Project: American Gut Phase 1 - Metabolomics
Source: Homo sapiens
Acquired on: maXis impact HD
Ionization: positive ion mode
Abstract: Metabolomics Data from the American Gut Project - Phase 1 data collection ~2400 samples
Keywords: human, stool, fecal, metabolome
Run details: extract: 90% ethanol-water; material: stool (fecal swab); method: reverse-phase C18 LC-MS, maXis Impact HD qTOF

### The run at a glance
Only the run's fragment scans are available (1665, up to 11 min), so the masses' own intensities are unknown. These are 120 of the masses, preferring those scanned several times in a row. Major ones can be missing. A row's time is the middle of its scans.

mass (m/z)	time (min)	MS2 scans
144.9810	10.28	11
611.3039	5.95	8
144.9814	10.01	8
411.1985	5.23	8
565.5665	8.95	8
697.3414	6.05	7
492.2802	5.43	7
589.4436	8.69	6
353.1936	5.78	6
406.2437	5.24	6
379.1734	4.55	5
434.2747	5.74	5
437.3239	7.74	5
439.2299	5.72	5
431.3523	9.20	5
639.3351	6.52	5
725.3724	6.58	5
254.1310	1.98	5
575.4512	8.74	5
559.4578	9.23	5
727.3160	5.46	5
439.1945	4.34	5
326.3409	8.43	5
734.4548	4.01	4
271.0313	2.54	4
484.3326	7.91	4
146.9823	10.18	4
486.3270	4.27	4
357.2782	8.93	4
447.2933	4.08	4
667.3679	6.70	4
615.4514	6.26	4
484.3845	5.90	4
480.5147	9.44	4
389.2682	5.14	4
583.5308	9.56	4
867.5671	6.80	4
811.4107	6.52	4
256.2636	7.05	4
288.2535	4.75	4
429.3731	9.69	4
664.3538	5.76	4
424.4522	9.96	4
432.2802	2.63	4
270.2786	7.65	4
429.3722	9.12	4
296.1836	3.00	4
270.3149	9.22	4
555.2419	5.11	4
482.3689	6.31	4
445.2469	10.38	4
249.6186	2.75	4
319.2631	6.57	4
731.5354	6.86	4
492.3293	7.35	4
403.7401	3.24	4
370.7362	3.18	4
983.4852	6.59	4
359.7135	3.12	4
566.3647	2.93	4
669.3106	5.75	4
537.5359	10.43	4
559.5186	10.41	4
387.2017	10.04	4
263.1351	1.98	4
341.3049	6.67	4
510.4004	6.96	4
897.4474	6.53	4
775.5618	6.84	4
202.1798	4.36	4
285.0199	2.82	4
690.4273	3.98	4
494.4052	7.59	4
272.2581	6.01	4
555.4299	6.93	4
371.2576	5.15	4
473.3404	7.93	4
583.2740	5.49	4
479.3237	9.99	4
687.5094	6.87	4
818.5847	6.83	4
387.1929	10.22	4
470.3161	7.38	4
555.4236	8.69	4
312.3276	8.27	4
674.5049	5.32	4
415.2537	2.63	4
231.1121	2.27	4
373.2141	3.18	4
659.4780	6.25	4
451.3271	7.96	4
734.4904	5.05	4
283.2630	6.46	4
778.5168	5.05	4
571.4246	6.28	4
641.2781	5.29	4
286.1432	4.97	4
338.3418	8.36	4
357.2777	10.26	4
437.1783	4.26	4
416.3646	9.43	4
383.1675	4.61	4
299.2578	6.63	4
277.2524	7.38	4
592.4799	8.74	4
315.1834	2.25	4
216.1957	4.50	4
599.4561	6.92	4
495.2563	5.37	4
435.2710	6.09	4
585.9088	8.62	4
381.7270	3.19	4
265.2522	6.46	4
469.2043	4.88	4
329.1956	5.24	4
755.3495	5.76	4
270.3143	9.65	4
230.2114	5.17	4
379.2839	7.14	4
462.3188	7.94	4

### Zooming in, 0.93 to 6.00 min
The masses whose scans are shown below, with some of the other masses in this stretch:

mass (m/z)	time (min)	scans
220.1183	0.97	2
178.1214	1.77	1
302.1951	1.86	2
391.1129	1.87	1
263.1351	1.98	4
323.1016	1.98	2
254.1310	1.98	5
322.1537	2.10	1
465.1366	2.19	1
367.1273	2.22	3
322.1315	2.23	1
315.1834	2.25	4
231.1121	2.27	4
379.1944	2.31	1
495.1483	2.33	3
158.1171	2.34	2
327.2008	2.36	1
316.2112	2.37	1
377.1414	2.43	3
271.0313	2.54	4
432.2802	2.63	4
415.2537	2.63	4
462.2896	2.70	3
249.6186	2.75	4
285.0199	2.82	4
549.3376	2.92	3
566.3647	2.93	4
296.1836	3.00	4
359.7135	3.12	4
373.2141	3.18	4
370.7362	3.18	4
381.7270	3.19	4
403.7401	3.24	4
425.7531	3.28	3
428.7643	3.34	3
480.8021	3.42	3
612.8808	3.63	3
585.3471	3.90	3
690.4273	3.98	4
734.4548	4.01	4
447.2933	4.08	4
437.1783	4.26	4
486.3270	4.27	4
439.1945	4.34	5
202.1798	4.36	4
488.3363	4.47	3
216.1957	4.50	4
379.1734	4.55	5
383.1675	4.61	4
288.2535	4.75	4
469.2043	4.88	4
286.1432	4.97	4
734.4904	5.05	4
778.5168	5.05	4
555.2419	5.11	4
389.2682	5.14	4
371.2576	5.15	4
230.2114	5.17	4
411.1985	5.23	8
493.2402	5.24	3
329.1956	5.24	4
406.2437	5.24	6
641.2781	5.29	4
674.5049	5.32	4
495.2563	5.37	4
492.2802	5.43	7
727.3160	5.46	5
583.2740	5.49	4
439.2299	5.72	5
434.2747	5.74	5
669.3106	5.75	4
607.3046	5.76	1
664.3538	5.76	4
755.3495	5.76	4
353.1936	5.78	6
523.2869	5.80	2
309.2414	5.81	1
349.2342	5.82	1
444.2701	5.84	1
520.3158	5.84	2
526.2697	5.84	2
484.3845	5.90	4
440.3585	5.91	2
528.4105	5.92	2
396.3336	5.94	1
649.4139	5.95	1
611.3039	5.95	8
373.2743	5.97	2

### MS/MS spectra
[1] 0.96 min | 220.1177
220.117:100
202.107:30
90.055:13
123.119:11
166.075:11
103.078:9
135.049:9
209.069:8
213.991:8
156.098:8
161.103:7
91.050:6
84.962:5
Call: Likely formula C9H17NO5 ([M+H]+, ion C9H18NO5+).

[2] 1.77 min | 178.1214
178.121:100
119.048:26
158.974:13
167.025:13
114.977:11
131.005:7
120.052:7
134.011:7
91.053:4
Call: The ion is C11H16NO+. A better scan would help confirm this.

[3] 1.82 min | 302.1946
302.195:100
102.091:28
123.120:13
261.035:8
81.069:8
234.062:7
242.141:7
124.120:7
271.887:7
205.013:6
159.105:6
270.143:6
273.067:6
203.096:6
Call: Ion formula probably C15H28NO5+. A better scan would help confirm this.

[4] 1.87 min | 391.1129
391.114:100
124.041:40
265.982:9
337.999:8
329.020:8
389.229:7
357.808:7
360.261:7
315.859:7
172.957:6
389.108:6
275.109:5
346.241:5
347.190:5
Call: Ion formula probably C18H19N2O8+. A better scan would help confirm this.

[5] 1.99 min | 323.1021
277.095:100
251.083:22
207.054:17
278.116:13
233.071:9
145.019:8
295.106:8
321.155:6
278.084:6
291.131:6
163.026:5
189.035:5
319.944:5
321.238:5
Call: Likely formula C18H14N2O4 ([M+H]+, ion C18H15N2O4+). A better scan would help confirm this. (p = 0.73).
Annotated peaks: 207.054 = C13H7N2O+; 233.071 = C15H9N2O+; 277.095 = C17H13N2O2+; 295.106 = C17H15N2O3+

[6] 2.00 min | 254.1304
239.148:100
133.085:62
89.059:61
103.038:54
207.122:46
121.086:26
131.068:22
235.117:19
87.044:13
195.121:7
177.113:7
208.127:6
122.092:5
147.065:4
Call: Not annotated.

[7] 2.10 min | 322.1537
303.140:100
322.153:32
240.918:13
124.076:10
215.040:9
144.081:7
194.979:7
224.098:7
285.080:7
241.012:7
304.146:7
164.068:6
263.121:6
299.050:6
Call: Ion formula probably C19H20N3O2+. A better scan would help confirm this.

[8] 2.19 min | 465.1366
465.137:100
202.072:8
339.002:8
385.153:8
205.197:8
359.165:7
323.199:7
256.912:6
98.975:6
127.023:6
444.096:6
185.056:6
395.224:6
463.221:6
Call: Ion formula probably C20H26NaO11+. A better scan would help confirm this.

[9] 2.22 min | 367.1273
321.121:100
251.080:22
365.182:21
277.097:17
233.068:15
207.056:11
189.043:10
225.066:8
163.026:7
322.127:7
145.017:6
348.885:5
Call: Ion formula probably C20H19N2O5+. A better scan would help confirm this. (p = 0.79).
Annotated peaks: 189.043 = C10H7NO3+•; 207.056 = C13H7N2O+; 225.066 = C13H9N2O2+; 233.068 = C12H11NO4+•; 251.080 = C15H11N2O2+; 277.097 = C17H13N2O2+; 321.121 = C19H17N2O3+

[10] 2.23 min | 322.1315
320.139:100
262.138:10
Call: Ion formula probably C17H16N5O2+. A better scan would help confirm this. Some main peaks are unassigned, so the spectrum may be mixed.

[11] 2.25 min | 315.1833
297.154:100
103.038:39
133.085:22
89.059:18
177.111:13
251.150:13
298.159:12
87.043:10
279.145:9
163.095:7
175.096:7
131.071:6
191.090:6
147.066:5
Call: Probably not a sample metabolite as such: magnesium adduct ion, MgC15H31O3S+. (p = 0.50)

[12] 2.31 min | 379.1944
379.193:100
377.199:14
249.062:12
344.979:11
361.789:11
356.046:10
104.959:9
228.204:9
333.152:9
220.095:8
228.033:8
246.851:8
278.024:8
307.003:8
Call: Ion formula probably C15H32NaO9+. This ion alone may not settle the call.

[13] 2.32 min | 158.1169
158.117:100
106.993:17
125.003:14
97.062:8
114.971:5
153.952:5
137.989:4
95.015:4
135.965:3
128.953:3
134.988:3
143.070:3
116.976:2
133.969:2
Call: Ion formula probably C8H16NO2+.

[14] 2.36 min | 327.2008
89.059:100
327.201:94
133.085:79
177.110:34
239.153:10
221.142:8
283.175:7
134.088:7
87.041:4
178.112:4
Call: [M+H]+ of C14H30O8: heptaethylene glycol, OCCOCCOCCOCCOCCOCCOCCO. A better scan would help confirm this. (p = 0.92).
Annotated peaks: 89.059 = C4H9O2+; 133.085 = C6H13O3+; 283.175 = C12H27O7+; 327.201 = C14H31O8+ (precursor)
Possible structures for C14H30O8 [M+H]+ (probability): heptaethylene glycol, OCCOCCOCCOCCOCCOCCOCCO (92%); other (8%)

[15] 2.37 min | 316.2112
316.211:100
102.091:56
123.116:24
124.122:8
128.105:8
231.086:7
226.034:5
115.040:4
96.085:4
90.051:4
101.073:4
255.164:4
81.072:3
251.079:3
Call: Likely formula C16H29NO5 ([M+H]+, ion C16H30NO5+). A better scan would help confirm this. (p = 0.84).
Annotated peaks: 102.091 = C5H12NO+; 123.116 = C9H15+; 316.211 = C16H30NO5+ (precursor)
Possible structures for C16H29NO5 [M+H]+ (probability): COC(=O)CCC(=O)OCCN1C(C)(C)CC(O)CC1(C)C (9%); CC1(C)CC(OC(=O)CCCC(=O)O)CC(C)(C)N1CCO (in silico) (3%); other (88%)

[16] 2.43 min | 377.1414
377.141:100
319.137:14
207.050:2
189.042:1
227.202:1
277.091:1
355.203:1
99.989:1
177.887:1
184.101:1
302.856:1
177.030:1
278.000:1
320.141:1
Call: Ion formula probably C14H26NaO10+. (p = 0.56).
Annotated peaks: 207.050 = C7H11O7+; 277.091 = C11H17O8+; 377.141 = C14H26NaO10+ (precursor)

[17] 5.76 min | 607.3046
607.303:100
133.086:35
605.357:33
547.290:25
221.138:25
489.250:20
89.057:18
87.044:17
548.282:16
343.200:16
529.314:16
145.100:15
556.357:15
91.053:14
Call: Fragments with one fitting formula: 145.100 C11H13+, 91.053 C7H7+, 87.044 C4H7O2+. Often a marker: 91.053 (benzyl or tropylium); isomers are possible.

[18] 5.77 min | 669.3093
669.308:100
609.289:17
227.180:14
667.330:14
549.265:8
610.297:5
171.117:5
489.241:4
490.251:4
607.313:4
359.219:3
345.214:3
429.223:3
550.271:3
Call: Ion formula probably C31H50NaO14+. (p = 0.71).
Annotated peaks: 171.117 = C13H15+; 227.180 = C17H23+; 429.223 = C23H34NaO6+; 490.251 = C25H39NaO8+•; 669.308 = C31H50NaO14+ (precursor)

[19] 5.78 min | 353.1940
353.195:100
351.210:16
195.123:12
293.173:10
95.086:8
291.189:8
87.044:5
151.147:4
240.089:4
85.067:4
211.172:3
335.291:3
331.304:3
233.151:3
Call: Ion formula probably C17H30NaO6+. A better scan would help confirm this.

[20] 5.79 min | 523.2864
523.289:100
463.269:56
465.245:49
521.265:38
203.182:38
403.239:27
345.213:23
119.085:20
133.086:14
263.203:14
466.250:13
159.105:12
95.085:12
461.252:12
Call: Ion formula probably C26H44NaO9+. A better scan would help confirm this.

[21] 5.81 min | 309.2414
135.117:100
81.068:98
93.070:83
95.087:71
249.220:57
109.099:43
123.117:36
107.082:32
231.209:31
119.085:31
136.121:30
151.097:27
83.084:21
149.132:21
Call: Precursor loses C2H4O2 to 249.220. Fragments with one fitting formula: 149.132 C11H17+, 135.117 C10H15+, 123.117 C9H15+, 119.085 C9H11+, 93.070 C7H9+, 83.084 C6H11+.

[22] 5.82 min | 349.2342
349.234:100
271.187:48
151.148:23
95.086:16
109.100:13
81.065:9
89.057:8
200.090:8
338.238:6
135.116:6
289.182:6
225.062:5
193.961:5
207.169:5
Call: Likely formula C19H34O4 ([M+Na]+, ion C19H34NaO4+). This ion alone may not settle the call. (p = 0.76).
Annotated peaks: 95.086 = C7H11+; 109.100 = C8H13+; 151.148 = C11H19+; 271.187 = C13H28NaO4+; 349.234 = C19H34NaO4+ (precursor)

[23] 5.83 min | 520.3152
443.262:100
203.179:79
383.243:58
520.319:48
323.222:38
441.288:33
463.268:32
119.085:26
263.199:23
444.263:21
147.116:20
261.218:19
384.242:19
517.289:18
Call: Ion formula probably C25H46NO10+. A better scan would help confirm this. (p = 0.83).
Annotated peaks: 119.085 = C9H11+; 147.116 = C11H15+; 203.179 = C15H23+; 263.199 = C17H27O2+; 323.222 = C19H31O4+; 383.243 = C21H35O6+; 443.262 = C23H39O8+

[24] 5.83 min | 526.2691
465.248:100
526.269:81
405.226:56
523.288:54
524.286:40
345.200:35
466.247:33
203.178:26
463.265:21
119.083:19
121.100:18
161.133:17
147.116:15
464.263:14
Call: Precursor loses C2H4O2 to 466.247. Fragments with one fitting formula: 161.133 C12H17+.

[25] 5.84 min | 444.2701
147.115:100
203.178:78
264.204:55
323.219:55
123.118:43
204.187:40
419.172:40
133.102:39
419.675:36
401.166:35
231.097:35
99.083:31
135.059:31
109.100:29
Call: Precursor loses C6H12O6 to 264.204.

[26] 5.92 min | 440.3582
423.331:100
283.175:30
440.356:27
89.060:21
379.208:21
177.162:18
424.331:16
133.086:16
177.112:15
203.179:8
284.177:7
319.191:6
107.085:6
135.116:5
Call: Tentatively CCCCCCCCCCOCCOCCOCCOCCOCCOCCO or a related isomer (C22H46O7, [M+NH4]+). (p = 0.59).
Annotated peaks: 89.060 = C4H9O2+; 107.085 = C8H11+; 133.086 = C6H13O3+; 135.116 = C10H15+; 177.112 = C8H17O4+; 203.179 = C15H23+; 283.175 = C12H27O7+; 423.331 = C22H47O7+; 440.356 = C22H50NO7+ (precursor)

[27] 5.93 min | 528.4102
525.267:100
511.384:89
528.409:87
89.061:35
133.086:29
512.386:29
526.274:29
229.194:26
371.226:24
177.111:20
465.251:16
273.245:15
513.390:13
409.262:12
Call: Likely formula C26H54O9 ([M+NH4]+, ion C26H58NO9+). (p = 0.96). Class: Organooxygen compounds.
Annotated peaks: 89.061 = C4H9O2+; 133.086 = C6H13O3+; 177.111 = C8H17O4+; 229.194 = C17H25+; 273.245 = C19H31N+•; 371.226 = C16H35O9+; 511.384 = C26H55O9+; 528.409 = C26H58NO9+ (precursor)
Possible structures for C26H54O9 [M+NH4]+ (probability): CCCCCCCCCCOCCOCCOCCOCCOCCOCCOCCOCCO (45%); CC(C)CCCCCCCOCCOCCOCCOCCOCCOCCOCCOCCO (5%); CCCCCC(CCC)COCCOCCOCCOCCOCCOCCOCCOCCO (4%); other (46%)

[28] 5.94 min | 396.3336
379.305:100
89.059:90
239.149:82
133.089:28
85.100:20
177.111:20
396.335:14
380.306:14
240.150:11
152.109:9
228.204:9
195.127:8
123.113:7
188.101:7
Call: The ion is C20H46NO6+. A better scan would help confirm this. (p = 0.98).
Annotated peaks: 89.059 = C4H9O2+; 239.149 = C10H23O6+; 379.305 = C20H43O6+; 396.335 = C20H46NO6+ (precursor)

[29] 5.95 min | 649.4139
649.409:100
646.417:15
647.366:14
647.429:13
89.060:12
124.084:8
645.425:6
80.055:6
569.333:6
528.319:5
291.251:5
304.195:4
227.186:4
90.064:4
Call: The ion is C31H62NaO12+. This ion alone may not settle the call.

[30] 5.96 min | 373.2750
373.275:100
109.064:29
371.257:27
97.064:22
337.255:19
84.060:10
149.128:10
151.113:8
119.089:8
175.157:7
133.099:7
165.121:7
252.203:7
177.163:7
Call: Ion formula probably C24H37O3+.

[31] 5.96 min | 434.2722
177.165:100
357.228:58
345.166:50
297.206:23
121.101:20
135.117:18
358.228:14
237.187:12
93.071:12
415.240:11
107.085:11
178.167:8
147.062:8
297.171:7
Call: Ion formula probably C21H40NO8+. A better scan would help confirm this.

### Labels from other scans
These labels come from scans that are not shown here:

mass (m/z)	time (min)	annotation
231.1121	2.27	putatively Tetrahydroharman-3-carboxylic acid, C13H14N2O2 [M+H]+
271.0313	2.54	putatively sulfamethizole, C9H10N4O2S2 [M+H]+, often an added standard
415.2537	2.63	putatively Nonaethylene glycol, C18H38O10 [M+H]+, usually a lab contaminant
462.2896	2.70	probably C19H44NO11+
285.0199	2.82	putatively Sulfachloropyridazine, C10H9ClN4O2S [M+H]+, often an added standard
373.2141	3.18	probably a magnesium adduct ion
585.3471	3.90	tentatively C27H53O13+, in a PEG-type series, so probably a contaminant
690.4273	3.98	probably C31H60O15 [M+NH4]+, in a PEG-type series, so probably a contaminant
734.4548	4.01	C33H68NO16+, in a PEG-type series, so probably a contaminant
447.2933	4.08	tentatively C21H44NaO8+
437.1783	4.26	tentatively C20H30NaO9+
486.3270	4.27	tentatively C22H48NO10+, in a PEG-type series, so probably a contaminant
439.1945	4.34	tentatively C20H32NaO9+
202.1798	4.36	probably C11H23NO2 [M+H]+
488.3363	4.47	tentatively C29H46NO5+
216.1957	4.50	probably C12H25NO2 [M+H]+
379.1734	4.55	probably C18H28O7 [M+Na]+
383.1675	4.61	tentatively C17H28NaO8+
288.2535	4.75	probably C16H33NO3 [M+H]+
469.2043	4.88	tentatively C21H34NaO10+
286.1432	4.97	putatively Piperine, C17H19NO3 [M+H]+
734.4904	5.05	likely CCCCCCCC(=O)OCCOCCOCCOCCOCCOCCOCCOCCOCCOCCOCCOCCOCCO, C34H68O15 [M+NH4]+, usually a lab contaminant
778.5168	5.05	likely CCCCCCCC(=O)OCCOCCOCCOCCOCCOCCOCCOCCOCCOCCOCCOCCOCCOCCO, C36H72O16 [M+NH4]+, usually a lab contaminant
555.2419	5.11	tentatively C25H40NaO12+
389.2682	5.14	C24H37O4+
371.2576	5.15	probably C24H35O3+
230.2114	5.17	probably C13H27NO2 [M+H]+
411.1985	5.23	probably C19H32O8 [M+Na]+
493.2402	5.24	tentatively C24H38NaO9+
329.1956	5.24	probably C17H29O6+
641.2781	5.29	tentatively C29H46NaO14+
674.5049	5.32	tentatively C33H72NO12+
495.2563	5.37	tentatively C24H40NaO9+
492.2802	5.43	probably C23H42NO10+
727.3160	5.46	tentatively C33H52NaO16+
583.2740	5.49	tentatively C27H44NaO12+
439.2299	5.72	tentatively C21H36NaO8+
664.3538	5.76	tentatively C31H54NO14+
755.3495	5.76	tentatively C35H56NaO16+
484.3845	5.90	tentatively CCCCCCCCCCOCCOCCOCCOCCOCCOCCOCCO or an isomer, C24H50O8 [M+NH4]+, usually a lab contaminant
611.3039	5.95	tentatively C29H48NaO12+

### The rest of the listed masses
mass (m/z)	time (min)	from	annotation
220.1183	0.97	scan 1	probably C9H17NO5 [M+H]+
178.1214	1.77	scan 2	probably C11H16NO+
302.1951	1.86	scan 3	tentatively C15H28NO5+
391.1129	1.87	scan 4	tentatively C18H19N2O8+
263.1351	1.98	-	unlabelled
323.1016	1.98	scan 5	probably C18H14N2O4 [M+H]+
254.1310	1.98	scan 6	unlabelled
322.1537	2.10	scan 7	tentatively C19H20N3O2+
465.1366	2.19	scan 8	tentatively C20H26NaO11+
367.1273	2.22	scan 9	tentatively C20H19N2O5+
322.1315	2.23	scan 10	tentatively C17H16N5O2+ (the spectrum may be mixed)
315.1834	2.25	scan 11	probably a magnesium adduct ion, in a PEG-type series, so probably a contaminant
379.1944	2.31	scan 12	tentatively C15H32NaO9+
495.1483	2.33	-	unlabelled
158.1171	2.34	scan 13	tentatively C8H16NO2+
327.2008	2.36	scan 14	likely heptaethylene glycol, C14H30O8 [M+H]+, usually a lab contaminant
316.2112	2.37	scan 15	probably C16H29NO5 [M+H]+
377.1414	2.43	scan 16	tentatively C14H26NaO10+
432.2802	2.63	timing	probably [M+NH4]+ of the molecule that gives 415.2537 (putatively Nonaethylene glycol), usually a lab contaminant
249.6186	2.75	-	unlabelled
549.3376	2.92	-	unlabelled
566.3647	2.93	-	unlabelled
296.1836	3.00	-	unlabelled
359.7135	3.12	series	probably an ethoxylated polymer, in a series 44.026 Da apart in neutral mass
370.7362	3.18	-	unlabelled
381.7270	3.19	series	probably an ethoxylated polymer, in a series 44.026 Da apart in neutral mass
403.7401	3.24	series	probably an ethoxylated polymer, in a series 44.026 Da apart in neutral mass
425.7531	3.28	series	probably an ethoxylated polymer, in a series 44.026 Da apart in neutral mass
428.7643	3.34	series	probably an ethoxylated polymer, in a series 44.026 Da apart in neutral mass
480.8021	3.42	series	probably an ethoxylated polymer, in a series 44.026 Da apart in neutral mass
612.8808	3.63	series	probably an ethoxylated polymer, in a series 44.026 Da apart in neutral mass
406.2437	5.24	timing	probably [M+NH4]+ of the molecule that gives 411.1985 (C19H32O8)
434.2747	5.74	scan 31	tentatively C21H40NO8+
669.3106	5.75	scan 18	tentatively C31H50NaO14+
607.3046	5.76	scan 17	unlabelled
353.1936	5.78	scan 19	tentatively C17H30NaO6+
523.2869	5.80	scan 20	tentatively C26H44NaO9+
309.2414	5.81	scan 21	unlabelled
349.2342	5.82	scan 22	probably C19H34O4 [M+Na]+
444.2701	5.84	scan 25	unlabelled
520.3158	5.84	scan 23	tentatively C25H46NO10+
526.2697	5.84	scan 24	unlabelled
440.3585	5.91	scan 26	tentatively CCCCCCCCCCOCCOCCOCCOCCOCCOCCO or an isomer, C22H46O7 [M+NH4]+, usually a lab contaminant
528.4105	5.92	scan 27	probably C26H54O9 [M+NH4]+
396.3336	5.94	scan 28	probably C20H46NO6+
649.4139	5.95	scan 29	probably C31H62NaO12+
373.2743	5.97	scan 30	tentatively C24H37O3+

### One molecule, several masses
- At 2.63 min, 2 masses probably come from one molecule, putatively Nonaethylene glycol (C18H38O10), usually a lab contaminant: 415.2537 [M+H]+ and 432.2802 [M+NH4]+.
- At 5.23 min, 2 masses probably come from one molecule, C19H32O8: 411.1985 [M+Na]+ and 406.2437 [M+NH4]+.